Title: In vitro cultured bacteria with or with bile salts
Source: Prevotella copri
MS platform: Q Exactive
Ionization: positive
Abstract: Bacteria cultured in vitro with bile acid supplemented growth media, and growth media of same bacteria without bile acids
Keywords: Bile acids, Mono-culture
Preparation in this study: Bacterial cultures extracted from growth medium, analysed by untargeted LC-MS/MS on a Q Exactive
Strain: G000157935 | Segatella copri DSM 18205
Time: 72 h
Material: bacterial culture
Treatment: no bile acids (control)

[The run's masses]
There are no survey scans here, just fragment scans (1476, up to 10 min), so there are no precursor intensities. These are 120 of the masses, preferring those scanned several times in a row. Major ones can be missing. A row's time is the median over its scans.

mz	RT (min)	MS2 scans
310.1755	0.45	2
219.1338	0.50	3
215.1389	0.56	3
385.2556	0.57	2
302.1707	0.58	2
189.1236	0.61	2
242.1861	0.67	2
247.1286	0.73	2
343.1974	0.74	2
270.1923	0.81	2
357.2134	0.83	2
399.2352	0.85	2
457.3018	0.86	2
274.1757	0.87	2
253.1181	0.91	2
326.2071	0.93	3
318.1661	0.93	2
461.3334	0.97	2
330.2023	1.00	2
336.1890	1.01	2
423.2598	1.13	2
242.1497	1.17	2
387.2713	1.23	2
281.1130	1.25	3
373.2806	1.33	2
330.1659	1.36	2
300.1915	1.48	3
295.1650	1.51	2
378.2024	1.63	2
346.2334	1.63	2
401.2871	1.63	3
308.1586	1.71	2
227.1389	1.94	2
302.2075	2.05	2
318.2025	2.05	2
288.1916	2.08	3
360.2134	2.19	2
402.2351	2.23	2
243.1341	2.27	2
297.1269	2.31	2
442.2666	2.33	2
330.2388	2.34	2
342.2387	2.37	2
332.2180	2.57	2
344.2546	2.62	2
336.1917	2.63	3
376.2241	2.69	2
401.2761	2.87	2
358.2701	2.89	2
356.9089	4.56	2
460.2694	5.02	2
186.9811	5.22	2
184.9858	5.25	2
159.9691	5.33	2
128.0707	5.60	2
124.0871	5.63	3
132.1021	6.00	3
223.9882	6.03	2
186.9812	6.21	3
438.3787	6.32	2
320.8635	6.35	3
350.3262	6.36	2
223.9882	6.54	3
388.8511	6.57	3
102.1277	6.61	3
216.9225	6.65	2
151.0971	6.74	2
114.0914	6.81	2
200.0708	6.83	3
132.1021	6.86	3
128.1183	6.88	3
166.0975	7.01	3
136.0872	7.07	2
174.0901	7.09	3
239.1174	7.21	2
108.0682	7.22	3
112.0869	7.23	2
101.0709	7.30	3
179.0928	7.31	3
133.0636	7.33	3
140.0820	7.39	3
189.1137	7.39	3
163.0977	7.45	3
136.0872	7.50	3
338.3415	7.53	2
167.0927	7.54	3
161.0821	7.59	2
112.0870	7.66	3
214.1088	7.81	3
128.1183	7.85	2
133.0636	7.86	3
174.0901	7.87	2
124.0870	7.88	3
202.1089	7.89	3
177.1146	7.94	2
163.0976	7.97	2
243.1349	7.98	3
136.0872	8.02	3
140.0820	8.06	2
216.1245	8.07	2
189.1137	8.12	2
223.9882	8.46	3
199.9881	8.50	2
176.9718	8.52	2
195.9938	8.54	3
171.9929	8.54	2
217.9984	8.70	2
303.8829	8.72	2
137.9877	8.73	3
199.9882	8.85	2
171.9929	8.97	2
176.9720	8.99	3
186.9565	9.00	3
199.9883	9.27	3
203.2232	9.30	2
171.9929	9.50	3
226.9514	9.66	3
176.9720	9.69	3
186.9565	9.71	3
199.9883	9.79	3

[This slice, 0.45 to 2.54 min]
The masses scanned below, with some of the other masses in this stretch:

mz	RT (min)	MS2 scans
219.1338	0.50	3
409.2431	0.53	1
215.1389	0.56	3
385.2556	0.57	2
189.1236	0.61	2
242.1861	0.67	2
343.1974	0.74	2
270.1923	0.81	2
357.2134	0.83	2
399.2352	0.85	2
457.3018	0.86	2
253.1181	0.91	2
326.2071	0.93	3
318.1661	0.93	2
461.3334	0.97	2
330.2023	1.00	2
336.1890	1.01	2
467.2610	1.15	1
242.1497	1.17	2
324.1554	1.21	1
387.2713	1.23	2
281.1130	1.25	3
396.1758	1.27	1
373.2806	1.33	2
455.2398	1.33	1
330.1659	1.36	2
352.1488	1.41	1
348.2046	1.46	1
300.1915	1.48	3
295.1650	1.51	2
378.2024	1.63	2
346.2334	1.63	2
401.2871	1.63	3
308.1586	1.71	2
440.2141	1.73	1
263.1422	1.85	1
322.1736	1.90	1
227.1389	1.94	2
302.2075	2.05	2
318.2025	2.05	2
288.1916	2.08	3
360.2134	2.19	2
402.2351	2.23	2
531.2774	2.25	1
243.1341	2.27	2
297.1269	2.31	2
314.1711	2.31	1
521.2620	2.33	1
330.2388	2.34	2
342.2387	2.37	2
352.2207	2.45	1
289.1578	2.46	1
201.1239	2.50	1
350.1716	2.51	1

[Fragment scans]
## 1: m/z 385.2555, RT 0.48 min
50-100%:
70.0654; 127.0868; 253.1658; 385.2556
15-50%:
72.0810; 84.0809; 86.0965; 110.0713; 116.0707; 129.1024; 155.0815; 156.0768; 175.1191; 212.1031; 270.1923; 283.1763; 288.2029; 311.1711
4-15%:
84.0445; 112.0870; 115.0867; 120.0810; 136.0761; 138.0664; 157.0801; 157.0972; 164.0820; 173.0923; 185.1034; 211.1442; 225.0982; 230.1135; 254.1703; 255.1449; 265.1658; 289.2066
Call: Tentative composition C17H33N6O4+.
Fragment ions: m/z 70.0654 C4H8N+ | m/z 72.0810 C4H10N+ | m/z 84.0445 C4H6NO+ | m/z 84.0809 C5H10N+ | m/z 86.0965 C5H12N+ | m/z 110.0713 C5H8N3+ | m/z 112.0870 C5H10N3+ | m/z 115.0867 C5H11N2O+ | m/z 116.0707 C5H10NO2+ | m/z 120.0810 C8H10N+ | m/z 127.0868 C6H11N2O+ | m/z 129.1024 C6H13N2O+ | m/z 136.0761 C8H10NO+ | m/z 138.0664 C6H8N3O+ | m/z 155.0815 C7H11N2O2+ | m/z 156.0768 C6H10N3O2+ | m/z 157.0972 C7H13N2O2+ | m/z 164.0820 C8H10N3O+ | m/z 173.0923 C7H13N2O3+ | m/z 175.1191 C6H15N4O2+ | m/z 185.1034 C7H13N4O2+ | m/z 211.1442 C11H19N2O2+ | m/z 212.1031 C9H14N3O3+ | m/z 225.0982 C9H13N4O3+ | m/z 230.1135 C9H16N3O4+ | m/z 253.1658 C12H21N4O2+ | m/z 255.1449 C11H19N4O3+ | m/z 265.1658 C13H21N4O2+ | m/z 270.1923 C12H24N5O2+ | m/z 283.1763 C13H23N4O3+ | m/z 288.2029 C12H26N5O3+ loss of C5H7NO | m/z 311.1711 C14H23N4O4+ loss of C3H10N2 | m/z 385.2556 C17H33N6O4+ (precursor)
Chance of each structure for C17H32N6O4 [M+H]+: Leu-Arg-Pro, CC(C)CC(N)C(=O)NC(CCCNC(=N)N)C(=O)N1CCCC1C(=O)O, p=0.07 | leucylprolylarginine, CC(C)CC(N)C(=O)N1CCCC1C(=O)NC(CCCN=C(N)N)C(=O)O, p=0.07 | Pro-Leu-Arg, CC(C)CC(NC(=O)C1CCCN1)C(=O)NC(CCCN=C(N)N)C(=O)O, p=0.05 | Pro-Arg-Ile, CCC(C)C(NC(=O)C(CCCN=C(N)N)NC(=O)C1CCCN1)C(=O)O, p=0.04 | Arg-Ile-Pro, CCC(C)C(NC(=O)C(N)CCCN=C(N)N)C(=O)N1CCCC1C(=O)O, p=0.04 | none of these, p=0.73

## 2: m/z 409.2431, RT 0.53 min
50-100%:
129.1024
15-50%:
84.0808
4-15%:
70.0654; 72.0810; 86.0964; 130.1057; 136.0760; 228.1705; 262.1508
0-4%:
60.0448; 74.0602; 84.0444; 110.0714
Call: Tentatively Val-Lys-Tyr, CC(C)C(N)C(=O)NC(CCCCN)C(=O)NC(Cc1ccc(O)cc1)C(=O)O or a related isomer (C20H32N4O5, [M+H]+). Class: Polypeptides.
Fragment ions: m/z 70.0654 C4H8N+ | m/z 72.0810 C4H10N+ | m/z 84.0808 C5H10N+ | m/z 86.0964 C5H12N+ | m/z 129.1024 C6H13N2O+ | m/z 136.0760 C8H10NO+ | m/z 228.1705 C11H22N3O2+
Chance of each structure for C20H32N4O5 [M+H]+: Val-Lys-Tyr, CC(C)C(N)C(=O)NC(CCCCN)C(=O)NC(Cc1ccc(O)cc1)C(=O)O, p=0.36 | Val-Tyr-Lys, CC(C)C(N)C(=O)NC(Cc1ccc(O)cc1)C(=O)NC(CCCCN)C(=O)O, p=0.04 | none of these, p=0.60

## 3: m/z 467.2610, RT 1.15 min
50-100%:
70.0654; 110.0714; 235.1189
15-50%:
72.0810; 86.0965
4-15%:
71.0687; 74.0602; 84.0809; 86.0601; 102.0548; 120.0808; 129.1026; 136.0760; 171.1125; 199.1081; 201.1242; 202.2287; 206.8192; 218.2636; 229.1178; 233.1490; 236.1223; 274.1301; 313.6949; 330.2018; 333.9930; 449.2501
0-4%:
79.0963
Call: C21H35N6O6+; most likely C21H34N6O6 as [M+H]+. No structure assigned.
Fragment ions: m/z 70.0654 C4H8N+ | m/z 72.0810 C4H10N+ | m/z 74.0602 C3H8NO+ | m/z 84.0809 C5H10N+ | m/z 86.0601 C4H8NO+ | m/z 86.0965 C5H12N+ | m/z 102.0548 C4H8NO2+ | m/z 110.0714 C5H8N3+ | m/z 120.0808 C8H10N+ | m/z 129.1026 C6H13N2O+ | m/z 136.0760 C8H10NO+ | m/z 171.1125 C8H15N2O2+ | m/z 199.1081 C9H15N2O3+ | m/z 201.1242 C9H17N2O3+ | m/z 202.2287 C11H28N3+ | m/z 229.1178 C10H17N2O4+ | m/z 233.1490 C10H21N2O4+ | m/z 235.1189 C11H15N4O2+ | m/z 274.1301 C13H16N5O2+ | m/z 330.2018 C15H28N3O5+ | m/z 449.2501 C21H33N6O5+ loss of H2O

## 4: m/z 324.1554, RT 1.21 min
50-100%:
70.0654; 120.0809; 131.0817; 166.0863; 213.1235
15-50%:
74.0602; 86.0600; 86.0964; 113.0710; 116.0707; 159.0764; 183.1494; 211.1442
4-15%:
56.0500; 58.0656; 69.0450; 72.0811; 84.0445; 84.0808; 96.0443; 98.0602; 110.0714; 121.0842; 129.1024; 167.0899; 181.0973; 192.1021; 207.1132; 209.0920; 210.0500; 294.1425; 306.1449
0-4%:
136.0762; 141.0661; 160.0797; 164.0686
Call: C15H22N3O5+; most likely C15H21N3O5 as [M+H]+. No structure assigned.
Fragment ions: m/z 56.0500 C3H6N+ | m/z 58.0656 C3H8N+ | m/z 69.0450 C3H5N2+ | m/z 70.0654 C4H8N+ | m/z 72.0811 C4H10N+ | m/z 74.0602 C3H8NO+ | m/z 84.0445 C4H6NO+ | m/z 84.0808 C5H10N+ | m/z 86.0600 C4H8NO+ | m/z 86.0964 C5H12N+ | m/z 96.0443 C5H6NO+ | m/z 98.0602 C5H8NO+ | m/z 110.0714 C5H8N3+ | m/z 113.0710 C5H9N2O+ | m/z 116.0707 C5H10NO2+ | m/z 120.0809 C8H10N+ | m/z 129.1024 C6H13N2O+ | m/z 131.0817 C5H11N2O2+ | m/z 159.0764 C6H11N2O3+ | m/z 166.0863 C9H12NO2+ | m/z 181.0973 C9H13N2O2+ | m/z 183.1494 C10H19N2O+ | m/z 192.1021 C11H14NO2+ | m/z 207.1132 C11H15N2O2+ | m/z 209.0920 C10H13N2O3+ | m/z 211.1442 C11H19N2O2+ | m/z 213.1235 C10H17N2O3+ | m/z 306.1449 C15H20N3O4+ loss of H2O
Chance of each structure for C15H21N3O5 [M+H]+: Gly-Thr-Phe, CC(O)C(NC(=O)CN)C(=O)NC(Cc1ccccc1)C(=O)O, p=0.22 | Thr-Gly-Phe, CC(O)C(N)C(=O)NCC(=O)NC(Cc1ccccc1)C(=O)O, p=0.05 | none of these, p=0.73

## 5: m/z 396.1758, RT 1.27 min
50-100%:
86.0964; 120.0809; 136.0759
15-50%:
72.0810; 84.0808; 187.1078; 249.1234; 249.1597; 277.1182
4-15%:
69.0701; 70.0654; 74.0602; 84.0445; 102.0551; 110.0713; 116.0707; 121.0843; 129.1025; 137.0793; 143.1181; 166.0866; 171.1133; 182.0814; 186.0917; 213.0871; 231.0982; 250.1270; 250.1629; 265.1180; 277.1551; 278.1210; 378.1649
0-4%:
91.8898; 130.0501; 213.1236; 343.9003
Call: C18H26N3O7+; most likely C18H25N3O7 as [M+H]+. No structure assigned.
Fragment ions: m/z 69.0701 C5H9+ | m/z 70.0654 C4H8N+ | m/z 72.0810 C4H10N+ | m/z 74.0602 C3H8NO+ | m/z 84.0445 C4H6NO+ | m/z 84.0808 C5H10N+ | m/z 86.0964 C5H12N+ | m/z 102.0551 C4H8NO2+ | m/z 110.0713 C5H8N3+ | m/z 116.0707 C5H10NO2+ | m/z 120.0809 C8H10N+ | m/z 129.1025 C6H13N2O+ | m/z 136.0759 C8H10NO+ | m/z 143.1181 C7H15N2O+ | m/z 166.0866 C9H12NO2+ | m/z 171.1133 C8H15N2O2+ | m/z 182.0814 C9H12NO3+ | m/z 186.0917 C12H12NO+ | m/z 187.1078 C8H15N2O3+ | m/z 213.0871 C9H13N2O4+ | m/z 231.0982 C9H15N2O5+ | m/z 249.1234 C13H17N2O3+ | m/z 249.1597 C14H21N2O2+ | m/z 265.1180 C13H17N2O4+ | m/z 277.1182 C14H17N2O4+ | m/z 277.1551 C15H21N2O3+
Chance of each structure for C18H25N3O7 [M+H]+: Val-Asp-Tyr, CC(C)C(N)C(=O)NC(CC(=O)O)C(=O)NC(Cc1ccc(O)cc1)C(=O)O, p=0.49 | none of these, p=0.51

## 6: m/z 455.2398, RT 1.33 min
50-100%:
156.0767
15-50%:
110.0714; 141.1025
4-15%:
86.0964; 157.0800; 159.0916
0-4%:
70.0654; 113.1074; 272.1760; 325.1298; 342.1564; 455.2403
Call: C23H31N6O4+; most likely C23H30N6O4 as [M+H]+. No structure assigned.
Fragment ions: m/z 86.0964 C5H12N+ | m/z 110.0714 C5H8N3+ | m/z 141.1025 C7H13N2O+ | m/z 156.0767 C6H10N3O2+ | m/z 159.0916 C10H11N2+ | m/z 455.2403 C23H31N6O4+ (precursor)
Chance of each structure for C23H30N6O4 [M+H]+: CCC(C)C(N)C(=O)NC(Cc1c[nH]c2ccccc12)C(=O)NC(Cc1cnc[nH]1)C(=O)O, p=0.49 | CC(C)CC(N)C(=O)NC(Cc1c[nH]c2ccccc12)C(=O)NC(Cc1cnc[nH]1)C(=O)O, p=0.10 | none of these, p=0.41

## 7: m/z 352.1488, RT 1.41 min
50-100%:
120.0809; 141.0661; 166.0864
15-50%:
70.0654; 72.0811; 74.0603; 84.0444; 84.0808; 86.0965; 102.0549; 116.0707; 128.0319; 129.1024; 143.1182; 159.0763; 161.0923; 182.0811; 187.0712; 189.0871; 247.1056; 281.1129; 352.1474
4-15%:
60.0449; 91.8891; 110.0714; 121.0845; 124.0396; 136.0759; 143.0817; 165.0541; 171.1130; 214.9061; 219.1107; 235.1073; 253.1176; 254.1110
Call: C16H22N3O6+; most likely C16H21N3O6 as [M+H]+. No structure assigned.
Fragment ions: m/z 60.0449 C2H6NO+ | m/z 70.0654 C4H8N+ | m/z 72.0811 C4H10N+ | m/z 74.0603 C3H8NO+ | m/z 84.0444 C4H6NO+ | m/z 84.0808 C5H10N+ | m/z 86.0965 C5H12N+ | m/z 102.0549 C4H8NO2+ | m/z 110.0714 C5H8N3+ | m/z 116.0707 C5H10NO2+ | m/z 120.0809 C8H10N+ | m/z 124.0396 C6H6NO2+ | m/z 129.1024 C6H13N2O+ | m/z 136.0759 C8H10NO+ | m/z 141.0661 C6H9N2O2+ | m/z 143.0817 C6H11N2O2+ | m/z 143.1182 C7H15N2O+ | m/z 159.0763 C6H11N2O3+ | m/z 161.0923 C6H13N2O3+ | m/z 165.0541 C9H9O3+ | m/z 166.0864 C9H12NO2+ | m/z 171.1130 C8H15N2O2+ | m/z 182.0811 C9H12NO3+ | m/z 187.0712 C7H11N2O4+ | m/z 189.0871 C7H13N2O4+ | m/z 235.1073 C12H15N2O3+ | m/z 253.1176 C12H17N2O4+ loss of C4H5NO2 | m/z 281.1129 C13H17N2O5+ loss of C3H5NO | m/z 352.1474 C16H22N3O6+ (precursor)
Chance of each structure for C16H21N3O6 [M+H]+: Gly-Glu-Phe, NCC(=O)NC(CCC(=O)O)C(=O)NC(Cc1ccccc1)C(=O)O, p=0.10 | Glu-Gly-Phe, NC(CCC(=O)O)C(=O)NCC(=O)NC(Cc1ccccc1)C(=O)O, p=0.04 | none of these, p=0.86

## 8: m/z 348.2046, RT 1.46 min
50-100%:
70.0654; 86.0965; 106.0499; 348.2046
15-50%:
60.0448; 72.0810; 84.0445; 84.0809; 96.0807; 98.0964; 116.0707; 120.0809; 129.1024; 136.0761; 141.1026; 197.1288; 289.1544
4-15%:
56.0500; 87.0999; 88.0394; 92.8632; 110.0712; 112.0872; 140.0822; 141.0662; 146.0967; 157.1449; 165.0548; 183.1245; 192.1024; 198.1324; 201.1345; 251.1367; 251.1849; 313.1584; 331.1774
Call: Formula candidates: C16H31ClN3O3+, score 0.14. Losses from the precursor: NH3 to 331.1774. Fragments with one fitting formula: 157.1449 C7H17N4+, 146.0967 C10H12N+, 141.1026 C7H13N2O+, 141.0662 C6H9N2O2+, 140.0822 C6H10N3O+, 136.0761 C8H10NO+, 129.1024 C6H13N2O+, 120.0809 C8H10N+, 116.0707 C5H10NO2+, 112.0872 C5H10N3+, 110.0712 C5H8N3+, 106.0499 C3H8NO3+, 98.0964 C6H12N+, 96.0807 C6H10N+, 88.0394 C3H6NO2+, 86.0965 C5H12N+, 84.0809 C5H10N+, 84.0445 C4H6NO+, 72.0810 C4H10N+, 70.0654 C4H8N+, 60.0448 C2H6NO+, 56.0500 C3H6N+.

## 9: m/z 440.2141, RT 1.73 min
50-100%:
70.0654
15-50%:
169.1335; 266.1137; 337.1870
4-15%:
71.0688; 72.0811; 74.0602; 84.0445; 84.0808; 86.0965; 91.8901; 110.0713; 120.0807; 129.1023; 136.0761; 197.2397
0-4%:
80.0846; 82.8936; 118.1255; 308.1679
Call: C19H30N5O7+; most likely C19H29N5O7 as [M+H]+. No structure assigned.
Fragment ions: m/z 70.0654 C4H8N+ | m/z 72.0811 C4H10N+ | m/z 74.0602 C3H8NO+ | m/z 84.0445 C4H6NO+ | m/z 84.0808 C5H10N+ | m/z 86.0965 C5H12N+ | m/z 110.0713 C5H8N3+ | m/z 120.0807 C8H10N+ | m/z 129.1023 C6H13N2O+ | m/z 136.0761 C8H10NO+ | m/z 169.1335 C9H17N2O+ | m/z 266.1137 C12H16N3O4+ | m/z 337.1870 C16H25N4O4+
Chance of each structure for C19H29N5O7 [M+H]+: CC(C)C(NC(=O)C1CCCN1C(=O)CNC(=O)C1CCC(=O)N1)C(=O)NCC(=O)O (in silico), p=0.22 | none of these, p=0.78

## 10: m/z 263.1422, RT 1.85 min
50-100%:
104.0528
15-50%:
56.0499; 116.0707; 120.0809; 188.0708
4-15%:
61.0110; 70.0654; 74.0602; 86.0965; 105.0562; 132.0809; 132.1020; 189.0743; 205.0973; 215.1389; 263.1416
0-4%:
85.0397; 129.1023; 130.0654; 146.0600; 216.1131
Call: C11H23N2O3S+; most likely C11H22N2O3S as [M+H]+. No structure assigned.
Fragment ions: m/z 56.0499 C3H6N+ | m/z 61.0110 C2H5S+ | m/z 70.0654 C4H8N+ | m/z 74.0602 C3H8NO+ | m/z 86.0965 C5H12N+ | m/z 104.0528 C4H10NS+ | m/z 116.0707 C5H10NO2+ | m/z 120.0809 C8H10N+ | m/z 132.0809 C9H10N+ | m/z 132.1020 C6H14NO2+ | m/z 215.1389 C10H19N2O3+ loss of CH4S | m/z 263.1416 C11H23N2O3S+ (precursor)

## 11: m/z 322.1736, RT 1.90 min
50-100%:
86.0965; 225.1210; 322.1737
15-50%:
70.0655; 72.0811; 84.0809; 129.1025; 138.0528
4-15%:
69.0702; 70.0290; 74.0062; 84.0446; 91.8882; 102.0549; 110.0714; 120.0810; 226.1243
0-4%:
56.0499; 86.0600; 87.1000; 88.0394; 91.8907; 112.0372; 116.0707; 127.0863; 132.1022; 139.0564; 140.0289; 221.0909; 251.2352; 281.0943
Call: C14H25N3NaO4+; most likely C14H25N3O4 as [M+Na]+. No structure assigned.
Fragment ions: m/z 56.0499 C3H6N+ | m/z 69.0702 C5H9+ | m/z 70.0290 C3H4NO+ | m/z 70.0655 C4H8N+ | m/z 72.0811 C4H10N+ | m/z 84.0446 C4H6NO+ | m/z 84.0809 C5H10N+ | m/z 86.0965 C5H12N+ | m/z 102.0549 C4H8NO2+ | m/z 110.0714 C5H8N3+ | m/z 112.0372 C3H7NNaO2+ | m/z 116.0707 C5H10NO2+ | m/z 120.0810 C8H10N+ | m/z 127.0863 C6H11N2O+ | m/z 129.1025 C6H13N2O+ | m/z 132.1022 C6H14NO2+ | m/z 138.0528 C5H9NNaO2+ | m/z 225.1210 C9H18N2NaO3+ loss of C5H7NO | m/z 322.1737 C14H25N3NaO4+ (precursor)
Chance of each structure for C14H25N3O4 [M+Na]+: Leu-Ala-Pro, CC(C)CC(N)C(=O)NC(C)C(=O)N1CCCC1C(=O)O, p=0.16 | Ile-Ala-Pro, CCC(C)C(N)C(=O)NC(C)C(=O)N1CCCC1C(=O)O, p=0.15 | none of these, p=0.69

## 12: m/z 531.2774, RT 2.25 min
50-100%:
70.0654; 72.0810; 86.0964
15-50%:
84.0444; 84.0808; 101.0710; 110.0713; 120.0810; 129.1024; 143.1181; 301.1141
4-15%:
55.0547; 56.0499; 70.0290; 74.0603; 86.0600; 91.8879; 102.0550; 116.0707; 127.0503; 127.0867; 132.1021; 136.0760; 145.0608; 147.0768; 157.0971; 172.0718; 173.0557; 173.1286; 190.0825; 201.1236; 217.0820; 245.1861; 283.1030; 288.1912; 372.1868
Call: Formula candidates: C22H39N6O9+, score 0.20. Fragments with one fitting formula: 173.1286 C8H17N2O2+, 173.0557 C6H9N2O4+, 172.0718 C6H10N3O3+, 157.0971 C7H13N2O2+, 147.0768 C5H11N2O3+, 145.0608 C5H9N2O3+, 143.1181 C7H15N2O+, 136.0760 C8H10NO+, 132.1021 C6H14NO2+, 129.1024 C6H13N2O+, 127.0867 C6H11N2O+, 127.0503 C5H7N2O2+, 120.0810 C8H10N+, 116.0707 C5H10NO2+, 110.0713 C5H8N3+, 102.0550 C4H8NO2+, 101.0710 C4H9N2O+, 86.0964 C5H12N+, 86.0600 C4H8NO+, 84.0808 C5H10N+, 84.0444 C4H6NO+, 74.0603 C3H8NO+, 72.0810 C4H10N+, 70.0654 C4H8N+, 70.0290 C3H4NO+, 56.0499 C3H6N+, 55.0547 C4H7+.

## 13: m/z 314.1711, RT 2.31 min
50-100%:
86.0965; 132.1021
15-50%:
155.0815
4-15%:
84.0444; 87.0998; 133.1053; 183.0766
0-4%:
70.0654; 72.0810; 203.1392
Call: C14H24N3O5+; most likely C14H23N3O5 as [M+H]+. No structure assigned.
Fragment ions: m/z 84.0444 C4H6NO+ | m/z 86.0965 C5H12N+ | m/z 132.1021 C6H14NO2+ | m/z 155.0815 C7H11N2O2+ | m/z 183.0766 C8H11N2O3+
Chance of each structure for C14H23N3O5 [M+H]+: CCC(C)C(NC(=O)C(C)NC(=O)C1CCC(=O)N1)C(=O)O (in silico), p=0.08 | CC(C)CC(NC(=O)C(C)NC(=O)C1CCC(=O)N1)C(=O)O (in silico), p=0.03 | none of these, p=0.89

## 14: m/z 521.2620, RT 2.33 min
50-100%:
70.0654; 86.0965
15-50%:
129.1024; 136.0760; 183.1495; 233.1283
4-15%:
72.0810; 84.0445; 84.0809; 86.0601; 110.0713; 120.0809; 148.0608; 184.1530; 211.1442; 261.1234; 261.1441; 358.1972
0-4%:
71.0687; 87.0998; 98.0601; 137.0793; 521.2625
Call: C25H37N4O8+; most likely C25H36N4O8 as [M+H]+. No structure assigned. Class: Polypeptides.
Fragment ions: m/z 70.0654 C4H8N+ | m/z 72.0810 C4H10N+ | m/z 84.0445 C4H6NO+ | m/z 84.0809 C5H10N+ | m/z 86.0601 C4H8NO+ | m/z 86.0965 C5H12N+ | m/z 110.0713 C5H8N3+ | m/z 120.0809 C8H10N+ | m/z 129.1024 C6H13N2O+ | m/z 136.0760 C8H10NO+ | m/z 148.0608 C5H10NO4+ | m/z 183.1495 C10H19N2O+ | m/z 211.1442 C11H19N2O2+ | m/z 233.1283 C13H17N2O2+ | m/z 261.1234 C14H17N2O3+ | m/z 261.1441 C11H21N2O5+ | m/z 358.1972 C16H28N3O6+ | m/z 521.2625 C25H37N4O8+ (precursor)
Chance of each structure for C25H36N4O8 [M+H]+: CCC(C)C(NC(=O)C1CCCN1C(=O)C(N)Cc1ccc(O)cc1)C(=O)NC(CCC(=O)O)C(=O)O (in silico), p=0.15 | CC(C)CC(NC(=O)C1CCCN1C(=O)C(N)Cc1ccc(O)cc1)C(=O)NC(CCC(=O)O)C(=O)O (in silico), p=0.05 | none of these, p=0.80

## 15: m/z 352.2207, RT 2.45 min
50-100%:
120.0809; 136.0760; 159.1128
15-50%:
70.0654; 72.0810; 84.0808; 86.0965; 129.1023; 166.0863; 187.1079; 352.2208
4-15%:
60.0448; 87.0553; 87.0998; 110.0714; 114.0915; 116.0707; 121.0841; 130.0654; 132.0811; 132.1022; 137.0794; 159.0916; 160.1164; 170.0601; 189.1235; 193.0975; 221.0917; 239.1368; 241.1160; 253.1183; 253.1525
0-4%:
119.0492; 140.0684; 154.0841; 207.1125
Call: C16H31N3NaO4+; most likely C16H31N3O4 as [M+Na]+. No structure assigned.
Fragment ions: m/z 60.0448 C2H6NO+ | m/z 70.0654 C4H8N+ | m/z 72.0810 C4H10N+ | m/z 84.0808 C5H10N+ | m/z 86.0965 C5H12N+ | m/z 87.0553 C3H7N2O+ | m/z 110.0714 C5H8N3+ | m/z 114.0915 C6H12NO+ | m/z 116.0707 C5H10NO2+ | m/z 120.0809 C8H10N+ | m/z 129.1023 C6H13N2O+ | m/z 130.0654 C9H8N+ | m/z 132.0811 C9H10N+ | m/z 132.1022 C6H14NO2+ | m/z 136.0760 C8H10NO+ | m/z 159.0916 C10H11N2+ | m/z 159.1128 C7H15N2O2+ | m/z 166.0863 C9H12NO2+ | m/z 170.0601 C11H8NO+ | m/z 187.1079 C8H15N2O3+ | m/z 189.1235 C8H17N2O3+ | m/z 193.0975 C10H13N2O2+ | m/z 239.1368 C10H20N2NaO3+ | m/z 241.1160 C9H18N2NaO4+ | m/z 253.1525 C11H22N2NaO3+ loss of C5H9NO | m/z 352.2208 C16H31N3NaO4+ (precursor)

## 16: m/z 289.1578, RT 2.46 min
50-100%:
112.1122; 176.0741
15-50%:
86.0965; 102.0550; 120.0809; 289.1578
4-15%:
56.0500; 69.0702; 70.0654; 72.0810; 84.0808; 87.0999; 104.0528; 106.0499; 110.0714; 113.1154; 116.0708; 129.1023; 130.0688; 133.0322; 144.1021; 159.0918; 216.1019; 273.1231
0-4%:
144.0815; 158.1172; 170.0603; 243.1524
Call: Level 3: related to the [M+H]+ ion of Leu-met, CSCCC(NC(=O)C(N)CC(C)C)C(=O)O, with +C2H2 (+26.0157 Da). So [M+H]+ of C13H24N2O3S. The scaffold is a hypothesis.
Fragment ions: m/z 56.0500 C3H6N+ | m/z 69.0702 C5H9+ | m/z 70.0654 C4H8N+ | m/z 72.0810 C4H10N+ | m/z 84.0808 C5H10N+ | m/z 86.0965 C5H12N+ | m/z 102.0550 C4H8NO2+ | m/z 104.0528 C4H10NS+ | m/z 112.1122 C7H14N+ | m/z 116.0708 C5H10NO2+ | m/z 120.0809 C8H10N+ | m/z 129.1023 C6H13N2O+ | m/z 130.0688 C6H12NS+ | m/z 133.0322 C5H9O2S+ | m/z 158.1172 C8H16NO2+ | m/z 176.0741 C7H14NO2S+ | m/z 289.1578 C13H25N2O3S+ (precursor)

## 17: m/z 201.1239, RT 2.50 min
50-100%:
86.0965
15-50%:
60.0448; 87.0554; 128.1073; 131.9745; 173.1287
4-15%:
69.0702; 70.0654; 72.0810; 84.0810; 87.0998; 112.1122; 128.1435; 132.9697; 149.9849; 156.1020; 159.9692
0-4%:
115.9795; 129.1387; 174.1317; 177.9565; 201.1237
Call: C9H17N2O3+; most likely C9H16N2O3 as [M+H]+. No structure assigned.
Fragment ions: m/z 60.0448 C2H6NO+ | m/z 69.0702 C5H9+ | m/z 70.0654 C4H8N+ | m/z 72.0810 C4H10N+ | m/z 84.0810 C5H10N+ | m/z 86.0965 C5H12N+ | m/z 87.0554 C3H7N2O+ | m/z 112.1122 C7H14N+ loss of C2H3NO3 | m/z 128.1073 C7H14NO+ loss of C2H3NO2 | m/z 156.1020 C8H14NO2+ loss of CH3NO | m/z 173.1287 C8H17N2O2+ loss of CO | m/z 201.1237 C9H17N2O3+ (precursor)
Chance of each structure for C9H16N2O3 [M+H]+: Cyclo-(Ile-Ser), CCC(C)C1NC(=O)C(CO)NC1=O, p=0.29 | CC(C)CC1N=C(O)C(CO)N=C1O, p=0.19 | none of these, p=0.52

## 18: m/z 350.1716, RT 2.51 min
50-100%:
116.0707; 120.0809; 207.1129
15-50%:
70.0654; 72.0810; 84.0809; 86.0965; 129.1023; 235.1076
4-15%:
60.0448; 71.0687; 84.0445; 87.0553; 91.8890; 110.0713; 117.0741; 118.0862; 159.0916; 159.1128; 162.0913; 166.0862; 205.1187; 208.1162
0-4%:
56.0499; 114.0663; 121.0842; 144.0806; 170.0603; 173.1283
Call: Tentatively Ser-Phe-Pro, NC(CO)C(=O)NC(Cc1ccccc1)C(=O)N1CCCC1C(=O)O or a related isomer (C17H23N3O5, [M+H]+).
Fragment ions: m/z 60.0448 C2H6NO+ | m/z 70.0654 C4H8N+ | m/z 72.0810 C4H10N+ | m/z 84.0445 C4H6NO+ | m/z 84.0809 C5H10N+ | m/z 86.0965 C5H12N+ | m/z 87.0553 C3H7N2O+ | m/z 110.0713 C5H8N3+ | m/z 116.0707 C5H10NO2+ | m/z 118.0862 C5H12NO2+ | m/z 120.0809 C8H10N+ | m/z 129.1023 C6H13N2O+ | m/z 159.0916 C10H11N2+ | m/z 159.1128 C7H15N2O2+ | m/z 162.0913 C10H12NO+ | m/z 166.0862 C9H12NO2+ | m/z 205.1187 C8H17N2O4+ | m/z 207.1129 C11H15N2O2+ | m/z 235.1076 C12H15N2O3+
Chance of each structure for C17H23N3O5 [M+H]+: Ser-Phe-Pro, NC(CO)C(=O)NC(Cc1ccccc1)C(=O)N1CCCC1C(=O)O, p=0.48 | none of these, p=0.52

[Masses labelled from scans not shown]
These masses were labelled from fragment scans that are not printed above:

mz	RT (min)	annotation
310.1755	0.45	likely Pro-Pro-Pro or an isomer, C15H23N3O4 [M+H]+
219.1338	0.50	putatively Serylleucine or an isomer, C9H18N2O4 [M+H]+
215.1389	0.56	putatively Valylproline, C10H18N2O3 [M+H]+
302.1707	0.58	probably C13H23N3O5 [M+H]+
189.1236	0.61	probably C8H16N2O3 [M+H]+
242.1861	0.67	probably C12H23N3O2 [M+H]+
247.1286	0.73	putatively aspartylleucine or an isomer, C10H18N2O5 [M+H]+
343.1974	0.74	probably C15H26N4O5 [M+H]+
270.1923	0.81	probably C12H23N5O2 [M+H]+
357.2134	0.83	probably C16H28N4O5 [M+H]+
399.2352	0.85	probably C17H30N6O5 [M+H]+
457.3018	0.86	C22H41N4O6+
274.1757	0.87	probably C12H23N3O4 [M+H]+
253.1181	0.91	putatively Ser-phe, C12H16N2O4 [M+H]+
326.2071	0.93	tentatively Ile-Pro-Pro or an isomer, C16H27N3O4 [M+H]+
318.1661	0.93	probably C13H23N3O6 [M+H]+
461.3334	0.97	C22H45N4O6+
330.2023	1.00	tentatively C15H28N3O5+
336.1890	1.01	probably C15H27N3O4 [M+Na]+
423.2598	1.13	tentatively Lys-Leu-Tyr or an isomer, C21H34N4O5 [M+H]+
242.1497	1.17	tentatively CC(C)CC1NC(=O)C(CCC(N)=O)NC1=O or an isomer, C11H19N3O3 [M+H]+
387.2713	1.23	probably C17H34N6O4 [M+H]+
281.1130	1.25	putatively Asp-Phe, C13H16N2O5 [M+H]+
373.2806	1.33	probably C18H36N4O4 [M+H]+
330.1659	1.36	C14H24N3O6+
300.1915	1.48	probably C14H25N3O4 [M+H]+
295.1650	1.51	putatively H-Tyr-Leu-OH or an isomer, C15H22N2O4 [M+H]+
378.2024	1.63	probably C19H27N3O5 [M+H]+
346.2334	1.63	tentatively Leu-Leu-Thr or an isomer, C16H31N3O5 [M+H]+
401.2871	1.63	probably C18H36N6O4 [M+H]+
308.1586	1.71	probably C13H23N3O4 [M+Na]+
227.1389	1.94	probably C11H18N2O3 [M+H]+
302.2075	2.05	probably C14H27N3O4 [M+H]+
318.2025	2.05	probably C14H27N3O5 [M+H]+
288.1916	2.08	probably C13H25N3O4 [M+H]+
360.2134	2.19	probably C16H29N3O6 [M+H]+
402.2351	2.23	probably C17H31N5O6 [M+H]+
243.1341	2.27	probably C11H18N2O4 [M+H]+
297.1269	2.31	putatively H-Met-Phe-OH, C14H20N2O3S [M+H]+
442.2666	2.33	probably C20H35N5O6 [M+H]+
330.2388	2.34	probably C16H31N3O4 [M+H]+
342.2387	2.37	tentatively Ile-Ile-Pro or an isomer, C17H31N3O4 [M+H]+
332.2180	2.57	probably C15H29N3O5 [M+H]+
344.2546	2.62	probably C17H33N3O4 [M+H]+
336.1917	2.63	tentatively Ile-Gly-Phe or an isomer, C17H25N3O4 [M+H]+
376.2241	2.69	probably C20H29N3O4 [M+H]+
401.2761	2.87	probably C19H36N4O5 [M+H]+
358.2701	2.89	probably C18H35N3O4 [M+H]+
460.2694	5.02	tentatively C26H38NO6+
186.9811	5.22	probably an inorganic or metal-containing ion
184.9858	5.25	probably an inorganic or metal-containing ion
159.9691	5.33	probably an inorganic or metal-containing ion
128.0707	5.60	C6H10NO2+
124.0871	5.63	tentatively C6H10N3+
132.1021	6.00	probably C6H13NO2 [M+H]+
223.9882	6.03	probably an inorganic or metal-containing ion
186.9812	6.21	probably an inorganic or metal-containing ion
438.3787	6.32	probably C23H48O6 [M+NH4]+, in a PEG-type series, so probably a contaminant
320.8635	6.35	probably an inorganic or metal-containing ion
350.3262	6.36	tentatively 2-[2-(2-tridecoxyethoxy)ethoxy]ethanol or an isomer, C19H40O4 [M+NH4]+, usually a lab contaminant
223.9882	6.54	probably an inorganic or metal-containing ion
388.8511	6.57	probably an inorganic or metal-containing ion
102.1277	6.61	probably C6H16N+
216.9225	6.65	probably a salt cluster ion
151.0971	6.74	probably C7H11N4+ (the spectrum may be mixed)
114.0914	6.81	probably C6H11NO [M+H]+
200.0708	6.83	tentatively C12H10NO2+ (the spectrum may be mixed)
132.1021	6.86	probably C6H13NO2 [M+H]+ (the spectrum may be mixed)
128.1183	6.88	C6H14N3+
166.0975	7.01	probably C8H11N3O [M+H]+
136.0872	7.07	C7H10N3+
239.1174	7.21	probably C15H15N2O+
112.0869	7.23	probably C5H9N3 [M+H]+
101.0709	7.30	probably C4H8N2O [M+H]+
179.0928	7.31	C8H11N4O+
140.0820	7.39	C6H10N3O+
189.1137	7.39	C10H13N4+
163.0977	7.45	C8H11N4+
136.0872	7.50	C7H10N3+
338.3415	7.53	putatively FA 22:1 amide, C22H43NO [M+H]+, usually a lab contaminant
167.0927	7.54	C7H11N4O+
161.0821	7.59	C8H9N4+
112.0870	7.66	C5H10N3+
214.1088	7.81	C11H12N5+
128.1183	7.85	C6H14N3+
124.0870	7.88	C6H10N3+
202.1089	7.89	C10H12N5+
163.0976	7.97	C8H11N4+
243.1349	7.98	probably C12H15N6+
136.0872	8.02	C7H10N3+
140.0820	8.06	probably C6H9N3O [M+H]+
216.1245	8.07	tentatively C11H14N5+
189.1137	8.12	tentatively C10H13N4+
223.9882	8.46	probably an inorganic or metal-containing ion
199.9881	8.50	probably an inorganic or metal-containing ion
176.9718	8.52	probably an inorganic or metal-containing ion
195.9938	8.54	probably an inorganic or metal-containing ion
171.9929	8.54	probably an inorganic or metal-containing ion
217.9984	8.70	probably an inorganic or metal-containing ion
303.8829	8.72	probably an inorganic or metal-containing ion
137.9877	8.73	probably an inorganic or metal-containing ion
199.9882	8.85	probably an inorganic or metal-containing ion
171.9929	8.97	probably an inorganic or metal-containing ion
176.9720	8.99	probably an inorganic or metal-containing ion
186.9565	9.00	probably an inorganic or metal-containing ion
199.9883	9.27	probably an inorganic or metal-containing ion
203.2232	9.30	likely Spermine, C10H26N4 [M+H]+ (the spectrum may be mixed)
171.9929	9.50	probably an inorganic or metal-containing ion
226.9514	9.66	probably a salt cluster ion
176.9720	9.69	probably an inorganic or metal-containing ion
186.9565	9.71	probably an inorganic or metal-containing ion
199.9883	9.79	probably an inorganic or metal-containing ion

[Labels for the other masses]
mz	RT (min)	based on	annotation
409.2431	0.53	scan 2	tentatively Val-Lys-Tyr or an isomer, C20H32N4O5 [M+H]+
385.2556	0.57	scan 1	tentatively C17H33N6O4+
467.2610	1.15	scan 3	probably C21H34N6O6 [M+H]+
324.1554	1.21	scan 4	probably C15H21N3O5 [M+H]+
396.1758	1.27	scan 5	probably C18H25N3O7 [M+H]+
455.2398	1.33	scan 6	probably C23H30N6O4 [M+H]+
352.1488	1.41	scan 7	probably C16H21N3O6 [M+H]+
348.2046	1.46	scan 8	unlabelled
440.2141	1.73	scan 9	probably C19H29N5O7 [M+H]+
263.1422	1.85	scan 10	probably C11H22N2O3S [M+H]+
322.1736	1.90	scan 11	probably C14H25N3O4 [M+Na]+
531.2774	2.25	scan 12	unlabelled
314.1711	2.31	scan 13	probably C14H23N3O5 [M+H]+
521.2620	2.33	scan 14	probably C25H36N4O8 [M+H]+
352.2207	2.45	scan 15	probably C16H31N3O4 [M+Na]+
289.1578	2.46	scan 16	probably C13H24N2O3S [M+H]+
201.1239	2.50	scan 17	probably C9H16N2O3 [M+H]+
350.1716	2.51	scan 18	tentatively Ser-Phe-Pro or an isomer, C17H23N3O5 [M+H]+
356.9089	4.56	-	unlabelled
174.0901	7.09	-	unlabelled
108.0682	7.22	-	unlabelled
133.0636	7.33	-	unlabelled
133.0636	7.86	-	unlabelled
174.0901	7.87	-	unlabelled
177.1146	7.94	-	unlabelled